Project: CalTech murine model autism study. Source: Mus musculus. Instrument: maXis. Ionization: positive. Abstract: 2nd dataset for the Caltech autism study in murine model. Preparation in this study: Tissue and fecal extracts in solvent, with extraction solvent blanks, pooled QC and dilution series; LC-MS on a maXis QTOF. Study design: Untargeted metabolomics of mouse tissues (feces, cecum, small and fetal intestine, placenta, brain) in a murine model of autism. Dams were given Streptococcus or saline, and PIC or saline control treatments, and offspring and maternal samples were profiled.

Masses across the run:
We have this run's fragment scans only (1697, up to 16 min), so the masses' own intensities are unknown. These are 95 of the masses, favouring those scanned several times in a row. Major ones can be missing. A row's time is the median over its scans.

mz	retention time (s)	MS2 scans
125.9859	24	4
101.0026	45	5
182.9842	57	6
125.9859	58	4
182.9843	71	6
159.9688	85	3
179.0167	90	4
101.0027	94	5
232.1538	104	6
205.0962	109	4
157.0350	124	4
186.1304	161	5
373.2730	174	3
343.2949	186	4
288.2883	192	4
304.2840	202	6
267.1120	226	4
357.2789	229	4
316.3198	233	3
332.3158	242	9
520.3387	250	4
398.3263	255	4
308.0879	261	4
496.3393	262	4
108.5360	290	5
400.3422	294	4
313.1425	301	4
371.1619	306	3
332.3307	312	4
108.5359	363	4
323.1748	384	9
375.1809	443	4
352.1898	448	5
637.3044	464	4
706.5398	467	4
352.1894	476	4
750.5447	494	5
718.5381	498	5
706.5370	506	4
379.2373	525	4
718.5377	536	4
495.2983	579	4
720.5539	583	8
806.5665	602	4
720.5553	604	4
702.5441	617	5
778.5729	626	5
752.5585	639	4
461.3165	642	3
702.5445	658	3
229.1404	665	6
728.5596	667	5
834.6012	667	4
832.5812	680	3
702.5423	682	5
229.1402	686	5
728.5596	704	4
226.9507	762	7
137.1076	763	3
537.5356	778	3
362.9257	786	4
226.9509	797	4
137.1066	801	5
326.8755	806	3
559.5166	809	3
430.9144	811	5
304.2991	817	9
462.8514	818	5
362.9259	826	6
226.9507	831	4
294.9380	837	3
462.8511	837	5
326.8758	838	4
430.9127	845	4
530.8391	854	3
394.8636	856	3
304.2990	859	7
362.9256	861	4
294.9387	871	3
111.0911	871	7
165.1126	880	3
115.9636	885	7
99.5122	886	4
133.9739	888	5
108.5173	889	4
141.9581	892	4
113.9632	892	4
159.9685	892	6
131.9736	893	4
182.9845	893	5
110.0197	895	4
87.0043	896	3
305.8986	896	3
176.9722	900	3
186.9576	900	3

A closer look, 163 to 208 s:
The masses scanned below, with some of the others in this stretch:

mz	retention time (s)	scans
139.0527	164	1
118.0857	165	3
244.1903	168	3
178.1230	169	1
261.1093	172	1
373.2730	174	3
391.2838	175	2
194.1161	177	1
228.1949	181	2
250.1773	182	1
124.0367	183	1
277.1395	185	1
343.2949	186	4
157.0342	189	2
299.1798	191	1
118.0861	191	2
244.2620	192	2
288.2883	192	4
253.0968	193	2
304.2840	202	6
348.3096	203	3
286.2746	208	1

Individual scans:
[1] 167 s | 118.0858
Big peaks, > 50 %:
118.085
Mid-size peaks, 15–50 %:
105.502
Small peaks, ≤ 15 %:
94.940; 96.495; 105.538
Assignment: Ion formula probably C5H12NO2+. A better scan would help confirm this.

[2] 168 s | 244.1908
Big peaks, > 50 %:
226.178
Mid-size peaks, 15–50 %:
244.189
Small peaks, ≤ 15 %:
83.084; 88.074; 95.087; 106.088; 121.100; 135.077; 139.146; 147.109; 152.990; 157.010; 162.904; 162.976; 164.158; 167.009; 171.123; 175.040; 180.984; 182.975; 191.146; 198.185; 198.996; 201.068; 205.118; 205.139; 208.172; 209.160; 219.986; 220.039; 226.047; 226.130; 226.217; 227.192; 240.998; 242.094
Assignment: Likely formula C13H25NO3 ([M+H]+, ion C13H26NO3+).
Peak formulas, by exact mass:
  m/z 198.185 C12H24NO+
  m/z 226.178 C13H24NO2+
  m/z 244.189 precursor
Structure candidates for C13H25NO3 [M+H]+, most likely first:
  31% N-Undecanoylglycine, CCCCCCCCCCC(=O)NCC(=O)O
  69% something else

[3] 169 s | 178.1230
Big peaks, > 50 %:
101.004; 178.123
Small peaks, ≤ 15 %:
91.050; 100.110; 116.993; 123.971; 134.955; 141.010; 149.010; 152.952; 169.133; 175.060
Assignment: Ion formula probably C11H16NO+. A better scan would help confirm this. Much of the strong signal is not assigned to this ion.

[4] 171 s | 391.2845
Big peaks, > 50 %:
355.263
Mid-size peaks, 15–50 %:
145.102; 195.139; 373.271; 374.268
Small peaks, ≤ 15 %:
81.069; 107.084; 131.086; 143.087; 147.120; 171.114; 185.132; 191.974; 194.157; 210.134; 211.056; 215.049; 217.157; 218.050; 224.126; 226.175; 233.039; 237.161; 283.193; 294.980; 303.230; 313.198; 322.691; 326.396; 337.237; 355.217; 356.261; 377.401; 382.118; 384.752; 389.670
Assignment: Composition C24H39O4+; not identified further. Class: Steroids and steroid derivatives.
Peak formulas, by exact mass:
  m/z 81.069 C6H9+
  m/z 131.086 C10H11+
  m/z 145.102 C11H13+
  m/z 185.132 C14H17+
  m/z 195.139 C12H19O2+
  m/z 217.157 C15H21O+
  m/z 303.230 C20H31O2+
  m/z 337.237 C20H33O4+
  m/z 355.263 C24H35O2+
  m/z 373.271 C24H37O3+

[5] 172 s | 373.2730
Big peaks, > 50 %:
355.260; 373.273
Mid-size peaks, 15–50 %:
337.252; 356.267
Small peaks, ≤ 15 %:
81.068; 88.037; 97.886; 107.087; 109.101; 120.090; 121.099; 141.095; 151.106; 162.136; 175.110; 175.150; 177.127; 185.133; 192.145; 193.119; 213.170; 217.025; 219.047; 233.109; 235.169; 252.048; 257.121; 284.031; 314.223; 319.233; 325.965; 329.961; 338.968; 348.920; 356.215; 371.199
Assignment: Composition C24H37O3+; not identified further.
Peak formulas, by exact mass:
  m/z 109.101 C8H13+
  m/z 175.110 C12H15O+
  m/z 177.127 C12H17O+
  m/z 185.133 C14H17+
  m/z 235.169 C15H23O2+
  m/z 337.252 C24H33O+
  m/z 355.260 C24H35O2+
  m/z 373.273 precursor

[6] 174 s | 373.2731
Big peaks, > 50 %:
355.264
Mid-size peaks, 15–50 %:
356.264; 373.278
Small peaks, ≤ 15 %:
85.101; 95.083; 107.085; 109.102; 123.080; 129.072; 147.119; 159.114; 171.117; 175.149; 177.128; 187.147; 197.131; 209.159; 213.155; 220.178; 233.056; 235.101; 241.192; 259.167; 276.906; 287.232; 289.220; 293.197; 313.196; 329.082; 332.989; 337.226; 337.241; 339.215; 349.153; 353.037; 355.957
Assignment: Composition C24H37O3+; not identified further.
Peak formulas, by exact mass:
  m/z 85.101 C6H13+
  m/z 107.085 C8H11+
  m/z 109.102 C8H13+
  m/z 123.080 C8H11O+
  m/z 171.117 C13H15+
  m/z 175.149 C13H19+
  m/z 177.128 C12H17O+
  m/z 187.147 C14H19+
  m/z 197.131 C15H17+
  m/z 355.264 C24H35O2+

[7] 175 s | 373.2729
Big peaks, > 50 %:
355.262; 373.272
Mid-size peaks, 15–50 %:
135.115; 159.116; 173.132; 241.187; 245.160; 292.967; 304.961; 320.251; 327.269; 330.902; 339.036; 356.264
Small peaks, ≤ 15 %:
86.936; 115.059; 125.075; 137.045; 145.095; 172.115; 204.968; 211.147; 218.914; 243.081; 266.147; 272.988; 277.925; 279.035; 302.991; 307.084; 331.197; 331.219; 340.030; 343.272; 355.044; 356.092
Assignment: Composition C24H37O3+; not identified further. Much of the strong signal is not assigned to this ion.

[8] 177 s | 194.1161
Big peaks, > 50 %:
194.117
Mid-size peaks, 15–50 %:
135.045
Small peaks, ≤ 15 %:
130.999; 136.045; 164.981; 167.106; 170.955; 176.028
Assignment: Ion formula probably C11H16NO2+. A better scan would help confirm this.

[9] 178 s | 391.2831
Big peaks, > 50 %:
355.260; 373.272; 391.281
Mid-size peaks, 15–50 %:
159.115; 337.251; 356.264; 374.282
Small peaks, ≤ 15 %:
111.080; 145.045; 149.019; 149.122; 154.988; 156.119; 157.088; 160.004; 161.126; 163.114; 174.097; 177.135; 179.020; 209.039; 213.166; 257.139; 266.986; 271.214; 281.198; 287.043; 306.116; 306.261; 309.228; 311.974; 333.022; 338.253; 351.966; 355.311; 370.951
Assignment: Composition C24H39O4+; not identified further.
Peak formulas, by exact mass:
  m/z 111.080 C7H11O+
  m/z 159.115 C12H15+
  m/z 337.251 C24H33O+
  m/z 355.260 C24H35O2+
  m/z 373.272 C24H37O3+
  m/z 391.281 precursor

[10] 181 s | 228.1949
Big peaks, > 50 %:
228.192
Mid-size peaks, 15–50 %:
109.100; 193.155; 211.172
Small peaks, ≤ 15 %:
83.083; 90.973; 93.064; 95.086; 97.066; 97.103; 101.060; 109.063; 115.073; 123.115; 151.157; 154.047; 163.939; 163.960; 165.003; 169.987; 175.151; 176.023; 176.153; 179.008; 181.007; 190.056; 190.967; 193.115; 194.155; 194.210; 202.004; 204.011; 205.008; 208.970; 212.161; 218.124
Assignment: Unassigned.

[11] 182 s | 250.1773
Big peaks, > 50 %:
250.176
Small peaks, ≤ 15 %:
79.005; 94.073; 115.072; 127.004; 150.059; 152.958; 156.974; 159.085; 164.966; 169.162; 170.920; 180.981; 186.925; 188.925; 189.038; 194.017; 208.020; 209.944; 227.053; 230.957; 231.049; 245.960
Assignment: Ion formula probably C13H25NNaO2+. Another ion of the same compound would help confirm this.

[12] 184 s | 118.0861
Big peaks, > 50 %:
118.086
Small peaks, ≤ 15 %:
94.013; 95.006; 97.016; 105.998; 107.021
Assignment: Ion formula probably C5H12NO2+.

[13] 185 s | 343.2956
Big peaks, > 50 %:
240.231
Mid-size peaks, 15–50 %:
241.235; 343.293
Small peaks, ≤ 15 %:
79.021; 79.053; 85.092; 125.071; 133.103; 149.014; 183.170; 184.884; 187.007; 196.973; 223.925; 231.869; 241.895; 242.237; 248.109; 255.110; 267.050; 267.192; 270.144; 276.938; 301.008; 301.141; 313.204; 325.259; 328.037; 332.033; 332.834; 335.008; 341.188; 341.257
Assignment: Composition C19H39N2O3+; not identified further. A better scan would help confirm this.
Peak formulas, by exact mass:
  m/z 240.231 C15H30NO+
  m/z 343.293 precursor

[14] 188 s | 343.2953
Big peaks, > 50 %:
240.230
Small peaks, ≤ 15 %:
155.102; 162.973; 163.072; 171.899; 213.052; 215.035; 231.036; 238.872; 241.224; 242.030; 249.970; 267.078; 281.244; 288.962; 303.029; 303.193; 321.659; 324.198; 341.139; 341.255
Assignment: Composition C19H39N2O3+; not identified further. Class: Carboxylic acids and derivatives.
Peak formulas, by exact mass:
  m/z 240.230 C15H30NO+

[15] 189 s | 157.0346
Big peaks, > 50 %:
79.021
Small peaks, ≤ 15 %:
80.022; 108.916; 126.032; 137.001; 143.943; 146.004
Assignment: Composition C4H13O2S2+; not identified further.
Peak formulas, by exact mass:
  m/z 79.021 C2H7OS+

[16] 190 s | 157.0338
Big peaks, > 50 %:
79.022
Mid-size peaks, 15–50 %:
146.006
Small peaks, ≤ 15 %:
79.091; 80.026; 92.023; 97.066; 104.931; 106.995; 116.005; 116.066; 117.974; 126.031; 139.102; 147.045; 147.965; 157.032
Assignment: Composition C4H13O2S2+; not identified further. A better scan would help confirm this.
Peak formulas, by exact mass:
  m/z 79.022 C2H7OS+

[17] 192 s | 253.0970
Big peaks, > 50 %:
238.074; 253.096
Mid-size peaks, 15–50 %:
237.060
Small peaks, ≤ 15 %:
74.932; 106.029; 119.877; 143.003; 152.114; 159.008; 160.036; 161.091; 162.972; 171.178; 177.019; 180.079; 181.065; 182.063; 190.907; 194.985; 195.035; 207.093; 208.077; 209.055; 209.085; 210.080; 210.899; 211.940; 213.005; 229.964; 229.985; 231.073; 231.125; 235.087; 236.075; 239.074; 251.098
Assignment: Likely formula C15H12N2O2 ([M+H]+, ion C15H13N2O2+).
Peak formulas, by exact mass:
  m/z 106.029 C6H4NO+
  m/z 181.065 C13H9O+
  m/z 208.077 C14H10NO+
  m/z 235.087 C15H11N2O+
  m/z 253.096 precursor

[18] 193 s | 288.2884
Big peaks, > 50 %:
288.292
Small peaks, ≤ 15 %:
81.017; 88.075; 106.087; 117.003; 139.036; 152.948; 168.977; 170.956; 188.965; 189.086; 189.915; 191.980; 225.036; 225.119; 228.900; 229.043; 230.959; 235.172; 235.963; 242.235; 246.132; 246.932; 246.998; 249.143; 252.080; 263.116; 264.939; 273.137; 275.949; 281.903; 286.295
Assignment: Ion formula probably C17H38NO2+. A better scan would help confirm this.

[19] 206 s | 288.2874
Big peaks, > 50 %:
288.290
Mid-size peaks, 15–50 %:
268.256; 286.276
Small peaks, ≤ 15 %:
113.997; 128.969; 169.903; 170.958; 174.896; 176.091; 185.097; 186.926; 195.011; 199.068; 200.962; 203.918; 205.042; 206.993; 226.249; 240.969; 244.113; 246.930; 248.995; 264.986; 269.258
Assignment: Composition C17H38NO2+; not identified further. A better scan would help confirm this.

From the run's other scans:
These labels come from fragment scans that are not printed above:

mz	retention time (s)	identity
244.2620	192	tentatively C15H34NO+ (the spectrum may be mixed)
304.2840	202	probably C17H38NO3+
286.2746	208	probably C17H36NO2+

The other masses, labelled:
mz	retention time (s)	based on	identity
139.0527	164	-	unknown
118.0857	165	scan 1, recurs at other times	tentatively C5H12NO2+ (perhaps background, or a peak's tail)
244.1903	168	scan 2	probably C13H25NO3 [M+H]+
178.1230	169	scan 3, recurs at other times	tentatively C11H16NO+ (the spectrum may be mixed) (perhaps background, or a peak's tail)
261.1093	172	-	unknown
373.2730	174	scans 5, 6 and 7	C24H37O3+
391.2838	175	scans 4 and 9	C24H39O4+
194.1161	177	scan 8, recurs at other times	tentatively C11H16NO2+ (perhaps background, or a peak's tail)
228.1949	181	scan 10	unknown
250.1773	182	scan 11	tentatively C13H25NNaO2+
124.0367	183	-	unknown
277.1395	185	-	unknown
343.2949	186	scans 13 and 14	probably C19H39N2O3+
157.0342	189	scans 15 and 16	C4H13O2S2+
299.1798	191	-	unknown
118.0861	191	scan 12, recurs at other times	tentatively C5H12NO2+ (perhaps background, or a peak's tail)
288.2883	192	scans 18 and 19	tentatively C17H38NO2+
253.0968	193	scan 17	probably C15H12N2O2 [M+H]+
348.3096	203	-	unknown